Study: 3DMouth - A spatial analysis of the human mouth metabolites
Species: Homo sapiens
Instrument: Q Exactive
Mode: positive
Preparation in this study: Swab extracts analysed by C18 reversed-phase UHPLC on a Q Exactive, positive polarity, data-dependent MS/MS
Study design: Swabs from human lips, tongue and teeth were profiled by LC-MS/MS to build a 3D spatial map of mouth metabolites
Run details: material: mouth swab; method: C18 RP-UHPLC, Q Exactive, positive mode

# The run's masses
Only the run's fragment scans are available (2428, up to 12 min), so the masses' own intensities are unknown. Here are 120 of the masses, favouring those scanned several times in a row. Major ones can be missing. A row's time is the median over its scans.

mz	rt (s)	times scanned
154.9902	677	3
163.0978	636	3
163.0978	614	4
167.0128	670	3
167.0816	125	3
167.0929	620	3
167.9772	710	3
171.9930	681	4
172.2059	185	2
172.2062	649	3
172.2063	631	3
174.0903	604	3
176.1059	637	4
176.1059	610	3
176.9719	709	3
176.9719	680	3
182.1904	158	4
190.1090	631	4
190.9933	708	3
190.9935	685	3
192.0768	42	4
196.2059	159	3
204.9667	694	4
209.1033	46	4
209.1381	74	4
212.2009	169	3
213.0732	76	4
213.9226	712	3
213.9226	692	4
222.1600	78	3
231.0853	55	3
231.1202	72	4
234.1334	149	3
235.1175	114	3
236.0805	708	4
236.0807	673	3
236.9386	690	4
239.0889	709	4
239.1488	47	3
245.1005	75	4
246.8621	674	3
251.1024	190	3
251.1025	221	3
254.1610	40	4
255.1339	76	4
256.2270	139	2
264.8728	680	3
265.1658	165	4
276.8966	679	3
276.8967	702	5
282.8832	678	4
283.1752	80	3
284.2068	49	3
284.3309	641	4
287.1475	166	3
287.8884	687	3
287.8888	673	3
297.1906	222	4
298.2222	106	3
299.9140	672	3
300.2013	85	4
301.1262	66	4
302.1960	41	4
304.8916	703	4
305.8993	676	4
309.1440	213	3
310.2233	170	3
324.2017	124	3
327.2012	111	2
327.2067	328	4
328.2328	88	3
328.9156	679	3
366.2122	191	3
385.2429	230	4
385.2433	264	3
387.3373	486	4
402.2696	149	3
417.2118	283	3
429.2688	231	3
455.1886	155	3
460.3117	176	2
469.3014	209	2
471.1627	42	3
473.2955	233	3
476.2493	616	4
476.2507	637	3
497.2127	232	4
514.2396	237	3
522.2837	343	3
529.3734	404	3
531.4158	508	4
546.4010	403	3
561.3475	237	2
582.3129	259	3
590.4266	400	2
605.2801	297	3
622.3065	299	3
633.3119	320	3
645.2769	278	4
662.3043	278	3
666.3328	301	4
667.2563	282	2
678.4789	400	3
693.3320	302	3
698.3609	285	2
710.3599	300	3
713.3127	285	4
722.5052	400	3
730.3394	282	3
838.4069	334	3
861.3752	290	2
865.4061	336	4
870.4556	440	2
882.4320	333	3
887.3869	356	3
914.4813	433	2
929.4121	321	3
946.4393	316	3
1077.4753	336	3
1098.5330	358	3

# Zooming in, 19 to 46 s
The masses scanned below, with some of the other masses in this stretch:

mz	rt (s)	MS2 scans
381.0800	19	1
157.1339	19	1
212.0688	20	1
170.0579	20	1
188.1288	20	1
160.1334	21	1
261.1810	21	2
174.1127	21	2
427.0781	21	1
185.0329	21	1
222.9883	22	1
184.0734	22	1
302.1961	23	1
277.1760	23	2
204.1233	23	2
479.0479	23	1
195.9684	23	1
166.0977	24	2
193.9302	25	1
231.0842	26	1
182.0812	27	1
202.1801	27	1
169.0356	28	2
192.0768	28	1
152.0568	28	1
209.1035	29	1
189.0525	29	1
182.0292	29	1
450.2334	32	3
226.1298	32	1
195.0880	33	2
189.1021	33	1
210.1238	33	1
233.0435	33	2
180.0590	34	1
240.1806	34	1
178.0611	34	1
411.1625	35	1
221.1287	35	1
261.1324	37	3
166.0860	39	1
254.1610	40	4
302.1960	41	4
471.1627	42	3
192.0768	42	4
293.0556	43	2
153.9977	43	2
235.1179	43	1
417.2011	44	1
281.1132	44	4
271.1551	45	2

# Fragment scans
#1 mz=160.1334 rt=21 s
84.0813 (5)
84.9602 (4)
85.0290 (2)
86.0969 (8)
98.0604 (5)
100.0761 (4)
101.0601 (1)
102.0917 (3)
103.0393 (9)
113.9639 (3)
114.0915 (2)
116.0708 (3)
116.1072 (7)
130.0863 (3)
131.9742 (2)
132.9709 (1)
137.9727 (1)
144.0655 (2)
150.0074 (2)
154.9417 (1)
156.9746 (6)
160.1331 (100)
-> The ion is C8H18NO2+.
Annotated peaks: 84.0813 C5H10N+ (C3H8O2 lost) | 85.0290 C4H5O2+ | 86.0969 C5H12N+ (C3H6O2 lost) | 98.0604 C5H8NO+ | 100.0761 C5H10NO+ (C3H8O lost) | 101.0601 C5H9O2+ (C3H9N lost) | 102.0917 C5H12NO+ (C3H6O lost) | 114.0915 C6H12NO+ (C2H6O lost) | 116.0708 C5H10NO2+ (C3H8 lost) | 116.1072 C6H14NO+ (C2H4O lost) | 130.0863 C6H12NO2+ (C2H6 lost) | 160.1331 precursor

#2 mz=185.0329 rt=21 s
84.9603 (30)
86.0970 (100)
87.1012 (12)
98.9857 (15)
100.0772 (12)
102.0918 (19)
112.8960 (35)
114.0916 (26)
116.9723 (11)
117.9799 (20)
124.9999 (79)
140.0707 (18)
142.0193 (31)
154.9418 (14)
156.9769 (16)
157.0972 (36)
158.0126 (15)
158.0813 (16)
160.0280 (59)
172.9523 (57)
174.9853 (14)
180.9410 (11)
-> No confident match or formula.

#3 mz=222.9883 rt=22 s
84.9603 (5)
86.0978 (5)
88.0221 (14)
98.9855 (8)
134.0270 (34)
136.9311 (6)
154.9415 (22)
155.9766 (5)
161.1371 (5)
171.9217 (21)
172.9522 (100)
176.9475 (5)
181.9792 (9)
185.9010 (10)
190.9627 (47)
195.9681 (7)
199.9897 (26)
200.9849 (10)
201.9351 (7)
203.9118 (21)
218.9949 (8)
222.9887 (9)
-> Reads as inorganic or metal-containing ion.

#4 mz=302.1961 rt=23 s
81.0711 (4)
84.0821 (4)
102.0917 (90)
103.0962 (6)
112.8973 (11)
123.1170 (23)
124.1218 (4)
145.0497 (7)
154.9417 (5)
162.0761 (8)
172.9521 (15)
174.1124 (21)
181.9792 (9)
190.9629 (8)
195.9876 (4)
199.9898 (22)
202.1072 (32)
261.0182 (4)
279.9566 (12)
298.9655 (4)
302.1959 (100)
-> Tentative composition C15H28NO5+.
Chance of each structure for C15H27NO5 [M+H]+: CC1(C)CC(OC(=O)CCC(=O)O)CC(C)(C)N1CCO (0.11) | CCON1C(C)(C)CC(OC(=O)CCC(=O)O)CC1(C)C (0.03) | something else (0.86)
Annotated peaks: 81.0711 C6H9+ | 84.0821 C5H10N+ | 102.0917 C5H12NO+ | 123.1170 C9H15+ | 145.0497 C6H9O4+ | 162.0761 C6H12NO4+ | 174.1124 C8H16NO3+ | 202.1072 C9H16NO4+ | 302.1959 precursor

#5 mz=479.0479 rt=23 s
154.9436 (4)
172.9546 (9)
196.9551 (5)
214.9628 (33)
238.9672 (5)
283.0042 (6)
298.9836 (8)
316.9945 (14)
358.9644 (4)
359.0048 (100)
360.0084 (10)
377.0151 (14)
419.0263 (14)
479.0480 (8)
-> Reads as inorganic or metal-containing ion. This scan alone may not settle the call.

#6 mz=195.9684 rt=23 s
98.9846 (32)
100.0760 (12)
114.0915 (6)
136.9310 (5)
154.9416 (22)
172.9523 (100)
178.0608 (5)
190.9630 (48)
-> Reads as inorganic or metal-containing ion.

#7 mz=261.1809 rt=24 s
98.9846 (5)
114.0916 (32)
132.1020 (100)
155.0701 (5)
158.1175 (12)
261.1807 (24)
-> Tentative composition C12H25N2O4+.
Annotated peaks: 114.0916 C6H12NO+ | 132.1020 C6H14NO2+ | 158.1175 C8H16NO2+ | 261.1807 precursor

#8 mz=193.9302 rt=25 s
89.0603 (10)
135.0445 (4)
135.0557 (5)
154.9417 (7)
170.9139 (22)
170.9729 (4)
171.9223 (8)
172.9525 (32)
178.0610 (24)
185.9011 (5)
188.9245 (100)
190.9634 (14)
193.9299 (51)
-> Reads as iron adduct ion (FeC3H5NO3Cl+).

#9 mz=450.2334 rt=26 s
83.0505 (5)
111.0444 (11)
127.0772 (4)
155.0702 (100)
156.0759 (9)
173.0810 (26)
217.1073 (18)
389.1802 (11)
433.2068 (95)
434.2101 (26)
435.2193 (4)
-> Likely 1,4,7,14,17,20-hexaoxacyclohexacosane-8,13,21,26-tetrone, O=C1CCCCC(=O)OCCOCCOC(=O)CCCCC(=O)OCCOCCO1 (C20H32O10, [M+NH4]+). Likely class: Carboxylic acids and derivatives.
Chance of each structure for C20H32O10 [M+NH4]+: 1,4,7,14,17,20-hexaoxacyclohexacosane-8,13,21,26-tetrone, O=C1CCCCC(=O)OCCOCCOC(=O)CCCCC(=O)OCCOCCO1 (0.74) | something else (0.26)
Annotated peaks: 83.0505 C5H7O+ | 111.0444 C6H7O2+ | 127.0772 C7H11O2+ | 217.1073 C10H17O5+ | 389.1802 C18H29O9+ (C2H7NO lost) | 433.2068 C20H33O10+ (NH3 lost)

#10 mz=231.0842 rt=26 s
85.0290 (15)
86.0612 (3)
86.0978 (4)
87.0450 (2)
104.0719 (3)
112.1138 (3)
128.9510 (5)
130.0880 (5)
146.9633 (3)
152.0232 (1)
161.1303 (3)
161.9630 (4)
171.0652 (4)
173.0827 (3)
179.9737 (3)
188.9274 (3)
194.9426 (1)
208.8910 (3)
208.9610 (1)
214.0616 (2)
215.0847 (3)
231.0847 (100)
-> Tentative composition C9H12N4NaO2+. This ion alone may not settle the call.

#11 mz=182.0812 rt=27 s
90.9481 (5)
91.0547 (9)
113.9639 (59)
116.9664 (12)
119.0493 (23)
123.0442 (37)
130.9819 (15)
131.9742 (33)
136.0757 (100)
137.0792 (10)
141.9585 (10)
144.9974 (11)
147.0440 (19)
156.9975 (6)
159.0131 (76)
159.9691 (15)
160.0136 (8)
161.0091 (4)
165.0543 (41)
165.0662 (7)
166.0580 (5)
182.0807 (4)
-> The ion is C9H12NO3+. This scan alone may not settle the call. Much of the strong signal is not assigned to this ion.

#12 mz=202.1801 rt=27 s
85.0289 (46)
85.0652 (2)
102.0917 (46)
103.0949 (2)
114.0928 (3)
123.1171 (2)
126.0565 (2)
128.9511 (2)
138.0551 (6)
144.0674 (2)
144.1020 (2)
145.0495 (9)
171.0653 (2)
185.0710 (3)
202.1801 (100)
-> Tentatively 4-Hydroxy-1-(2-hydroxyethyl)-2,2,6,6-tetramethylpiperidine, CC1(C)CC(O)CC(C)(C)N1CCO (C11H23NO2, [M+H]+).
Chance of each structure for C11H23NO2 [M+H]+: 4-Hydroxy-1-(2-hydroxyethyl)-2,2,6,6-tetramethylpiperidine, CC1(C)CC(O)CC(C)(C)N1CCO (0.66) | something else (0.34)
Annotated peaks: 85.0289 C4H5O2+ | 85.0652 C5H9O+ | 102.0917 C5H12NO+ | 114.0928 C6H12NO+ (C5H12O lost) | 123.1171 C9H15+ | 144.1020 C7H14NO2+ (C4H10 lost) | 202.1801 precursor

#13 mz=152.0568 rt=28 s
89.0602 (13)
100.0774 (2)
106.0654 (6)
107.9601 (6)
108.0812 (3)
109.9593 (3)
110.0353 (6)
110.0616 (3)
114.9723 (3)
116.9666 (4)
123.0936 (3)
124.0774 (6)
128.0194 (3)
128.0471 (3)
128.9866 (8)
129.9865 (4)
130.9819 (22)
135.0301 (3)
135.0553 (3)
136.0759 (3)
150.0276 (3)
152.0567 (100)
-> The ion is C5H6N5O+.

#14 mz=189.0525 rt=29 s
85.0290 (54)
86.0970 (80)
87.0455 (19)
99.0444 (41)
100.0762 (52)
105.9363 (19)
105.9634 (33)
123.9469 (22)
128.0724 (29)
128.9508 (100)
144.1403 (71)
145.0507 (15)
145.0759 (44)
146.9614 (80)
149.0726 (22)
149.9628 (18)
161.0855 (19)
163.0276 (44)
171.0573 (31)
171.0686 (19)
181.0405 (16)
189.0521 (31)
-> By mass alone: 87.0455 C4H7O2+.

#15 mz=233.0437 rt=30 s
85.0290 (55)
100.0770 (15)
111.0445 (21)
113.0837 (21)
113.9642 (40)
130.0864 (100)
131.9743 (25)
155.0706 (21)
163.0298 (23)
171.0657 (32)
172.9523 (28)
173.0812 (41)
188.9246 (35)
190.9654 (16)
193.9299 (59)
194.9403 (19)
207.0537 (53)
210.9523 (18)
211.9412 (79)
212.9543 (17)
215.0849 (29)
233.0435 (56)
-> Reads as inorganic or metal-containing ion. This scan alone may not settle the call.

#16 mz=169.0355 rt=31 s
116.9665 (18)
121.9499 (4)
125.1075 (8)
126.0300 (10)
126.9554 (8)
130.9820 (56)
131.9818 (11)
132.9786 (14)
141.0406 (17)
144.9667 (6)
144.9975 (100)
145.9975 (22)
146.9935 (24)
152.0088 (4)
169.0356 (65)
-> The ion is C5H5N4O3+. Much of the strong signal is not assigned to this ion.

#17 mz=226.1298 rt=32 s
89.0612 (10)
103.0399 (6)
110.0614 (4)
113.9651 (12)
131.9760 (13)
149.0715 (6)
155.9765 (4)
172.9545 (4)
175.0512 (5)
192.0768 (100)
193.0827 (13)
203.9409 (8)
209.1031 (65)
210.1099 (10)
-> Tentative composition C9H16N5O2+. Much of the strong signal is not assigned to this ion.

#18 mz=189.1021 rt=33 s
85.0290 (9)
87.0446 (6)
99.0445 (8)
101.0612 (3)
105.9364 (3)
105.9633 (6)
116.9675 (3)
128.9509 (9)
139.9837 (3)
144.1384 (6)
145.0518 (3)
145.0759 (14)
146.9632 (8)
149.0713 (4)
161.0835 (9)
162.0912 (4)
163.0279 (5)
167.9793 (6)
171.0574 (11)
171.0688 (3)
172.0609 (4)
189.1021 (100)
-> Likely formula C11H12N2O ([M+H]+, ion C11H13N2O+).

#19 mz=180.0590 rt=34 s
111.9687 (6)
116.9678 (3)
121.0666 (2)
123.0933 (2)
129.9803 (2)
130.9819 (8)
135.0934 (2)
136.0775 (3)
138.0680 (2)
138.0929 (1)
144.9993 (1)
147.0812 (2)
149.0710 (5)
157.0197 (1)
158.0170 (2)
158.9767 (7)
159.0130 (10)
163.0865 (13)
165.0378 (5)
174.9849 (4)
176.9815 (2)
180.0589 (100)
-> Tentative composition C8H8N3O2+. What was isolated is the M+2 isotope of that ion.

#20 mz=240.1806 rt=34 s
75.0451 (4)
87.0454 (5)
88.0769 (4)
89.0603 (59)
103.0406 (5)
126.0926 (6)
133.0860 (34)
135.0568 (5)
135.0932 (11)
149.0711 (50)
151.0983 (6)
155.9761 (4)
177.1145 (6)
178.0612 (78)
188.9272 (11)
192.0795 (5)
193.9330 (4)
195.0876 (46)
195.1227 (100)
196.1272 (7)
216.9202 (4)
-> Likely formula C10H22O5 ([M+NH4]+, ion C10H26NO5+). Much of the strong signal is not assigned to this ion.

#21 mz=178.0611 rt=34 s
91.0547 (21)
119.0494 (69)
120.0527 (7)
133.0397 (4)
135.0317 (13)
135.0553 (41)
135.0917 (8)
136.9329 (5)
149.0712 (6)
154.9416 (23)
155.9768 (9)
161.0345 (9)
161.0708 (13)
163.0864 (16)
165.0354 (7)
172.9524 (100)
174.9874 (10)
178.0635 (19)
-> The ion is C8H8N3O2+.

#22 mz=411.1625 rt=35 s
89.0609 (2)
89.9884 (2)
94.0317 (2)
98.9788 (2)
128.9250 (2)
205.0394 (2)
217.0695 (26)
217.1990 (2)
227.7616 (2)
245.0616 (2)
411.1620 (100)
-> Tentatively 1,4,7,14,17-pentaoxacyclotricosane-8,13,18,23-tetrone, O=C1CCCCC(=O)OCCOC(=O)CCCCC(=O)OCCOCCO1 (C18H28O9, [M+Na]+). Likely class: Carboxylic acids and derivatives. This ion alone may not settle the call.
Annotated peaks: 89.0609 C4H9O2+ | 245.0616 C8H14NaO7+ | 411.1620 precursor

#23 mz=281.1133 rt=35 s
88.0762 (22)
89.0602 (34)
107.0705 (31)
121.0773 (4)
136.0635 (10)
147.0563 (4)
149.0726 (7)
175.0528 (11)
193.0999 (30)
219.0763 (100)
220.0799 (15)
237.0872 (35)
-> Tentative composition C13H17N2O5+. This scan alone may not settle the call.
Chance of each structure for C13H18N2O6 [M+H-H2O]+: Cc1ccc(NC(=O)OCCO)cc1NC(=O)OCCO (0.16) | something else (0.84)
Annotated peaks: 88.0762 C4H10NO+ | 89.0602 C4H9O2+ | 107.0705 C4H11O3+ | 121.0773 C7H9N2+ | 147.0563 C8H7N2O+ | 149.0726 C8H9N2O+ | 175.0528 C9H7N2O2+ | 193.0999 C10H13N2O2+ (C3H4O3 lost) | 219.0763 C11H11N2O3+ (C2H6O2 lost) | 237.0872 C11H13N2O4+ (C2H4O lost)

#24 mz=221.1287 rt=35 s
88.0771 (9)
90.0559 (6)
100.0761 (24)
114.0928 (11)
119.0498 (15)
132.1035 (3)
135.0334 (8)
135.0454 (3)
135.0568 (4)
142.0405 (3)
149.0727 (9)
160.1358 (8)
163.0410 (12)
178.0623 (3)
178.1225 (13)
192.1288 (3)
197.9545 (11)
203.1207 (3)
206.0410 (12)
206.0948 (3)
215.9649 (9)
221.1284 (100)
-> Tentative composition C12H17N2O2+.
Annotated peaks: 88.0771 C4H10NO+ | 90.0559 C3H8NO2+ | 100.0761 C5H10NO+ | 114.0928 C6H12NO+ | 119.0498 C8H7O+ | 132.1035 C6H14NO2+ (C6H3N lost) | 135.0454 C8H7O2+ (C4H10N2 lost) | 135.0568 C7H7N2O+ (C5H10O lost) | 149.0727 C8H9N2O+ (C4H8O lost) | 178.1225 C11H16NO+ (HNCO lost) | 203.1207 C12H15N2O+ (H2O lost) | 221.1284 precursor

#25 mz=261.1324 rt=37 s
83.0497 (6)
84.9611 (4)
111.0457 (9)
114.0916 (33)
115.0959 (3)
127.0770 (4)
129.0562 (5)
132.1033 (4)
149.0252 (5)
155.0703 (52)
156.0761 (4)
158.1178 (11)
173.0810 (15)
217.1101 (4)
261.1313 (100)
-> [M+Na]+ of C10H22O6; a weak lead is pentaethylene glycol, OCCOCCOCCOCCOCCO or something close to it. This ion alone may not settle the call.
Annotated peaks: 83.0497 C5H7O+ | 111.0457 C6H7O2+ | 127.0770 C7H11O2+ | 129.0562 C6H9O3+ | 261.1313 precursor

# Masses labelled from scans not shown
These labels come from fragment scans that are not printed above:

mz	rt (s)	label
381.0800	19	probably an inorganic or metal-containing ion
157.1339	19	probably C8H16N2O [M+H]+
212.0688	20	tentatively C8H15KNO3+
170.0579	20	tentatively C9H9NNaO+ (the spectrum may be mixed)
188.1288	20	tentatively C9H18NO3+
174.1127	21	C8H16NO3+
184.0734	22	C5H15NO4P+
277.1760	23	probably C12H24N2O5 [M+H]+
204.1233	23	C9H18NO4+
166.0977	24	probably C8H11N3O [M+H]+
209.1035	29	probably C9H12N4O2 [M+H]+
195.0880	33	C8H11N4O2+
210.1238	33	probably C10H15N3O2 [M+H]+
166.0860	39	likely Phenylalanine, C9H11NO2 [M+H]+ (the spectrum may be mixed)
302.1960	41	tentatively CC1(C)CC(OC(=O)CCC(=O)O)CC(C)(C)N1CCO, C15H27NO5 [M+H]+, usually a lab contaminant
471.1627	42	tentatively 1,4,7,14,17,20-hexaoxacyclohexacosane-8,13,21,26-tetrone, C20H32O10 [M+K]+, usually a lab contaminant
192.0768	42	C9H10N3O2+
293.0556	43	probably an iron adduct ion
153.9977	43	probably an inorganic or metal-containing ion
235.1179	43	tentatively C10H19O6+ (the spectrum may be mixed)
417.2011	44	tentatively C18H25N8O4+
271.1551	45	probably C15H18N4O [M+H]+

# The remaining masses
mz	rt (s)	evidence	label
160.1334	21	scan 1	C8H18NO2+
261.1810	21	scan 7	tentatively C12H25N2O4+
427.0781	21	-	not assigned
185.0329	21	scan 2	not assigned
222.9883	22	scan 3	probably an inorganic or metal-containing ion
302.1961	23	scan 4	tentatively C15H28NO5+
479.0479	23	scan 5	probably an inorganic or metal-containing ion
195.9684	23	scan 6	probably an inorganic or metal-containing ion
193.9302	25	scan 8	probably an iron adduct ion
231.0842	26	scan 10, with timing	probably [M+Na]+ of the molecule that gives 209.1035 (C9H12N4O2)
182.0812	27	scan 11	probably C9H12NO3+ (the spectrum may be mixed)
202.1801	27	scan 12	tentatively 4-Hydroxy-1-(2-hydroxyethyl)-2,2,6,6-tetramethylpiperidine, C11H23NO2 [M+H]+, usually a lab contaminant
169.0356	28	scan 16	probably C5H5N4O3+ (the spectrum may be mixed)
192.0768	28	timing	probably [M+H-NH3]+ of the molecule that gives 209.1035 (C9H12N4O2)
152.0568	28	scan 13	probably C5H6N5O+
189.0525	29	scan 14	not assigned
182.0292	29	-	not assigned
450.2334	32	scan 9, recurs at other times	likely 1,4,7,14,17,20-hexaoxacyclohexacosane-8,13,21,26-tetrone, C20H32O10 [M+NH4]+, usually a lab contaminant (perhaps background, or a peak's tail)
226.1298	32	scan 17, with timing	probably [M+NH4]+ of the molecule that gives 209.1035 (C9H12N4O2)
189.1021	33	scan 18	probably C11H12N2O [M+H]+
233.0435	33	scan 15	probably an inorganic or metal-containing ion
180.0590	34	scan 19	perhaps an isotope peak of C8H8N3O2+
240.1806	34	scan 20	probably C10H22O5 [M+NH4]+ (the spectrum may be mixed)
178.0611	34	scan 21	probably C8H8N3O2+
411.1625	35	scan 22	tentatively 1,4,7,14,17-pentaoxacyclotricosane-8,13,18,23-tetrone, C18H28O9 [M+Na]+, usually a lab contaminant
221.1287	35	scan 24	tentatively C12H17N2O2+
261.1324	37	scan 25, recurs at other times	tentatively pentaethylene glycol or an isomer, C10H22O6 [M+Na]+, usually a lab contaminant (perhaps background, or a peak's tail)
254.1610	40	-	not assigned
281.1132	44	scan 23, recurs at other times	tentatively C13H17N2O5+ (perhaps background, or a peak's tail)

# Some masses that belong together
- At 29 s, 4 masses probably come from one molecule, C9H12N4O2: 209.1035 [M+H]+, 231.0842 [M+Na]+, 226.1298 [M+NH4]+ and 192.0768 [M+H-NH3]+.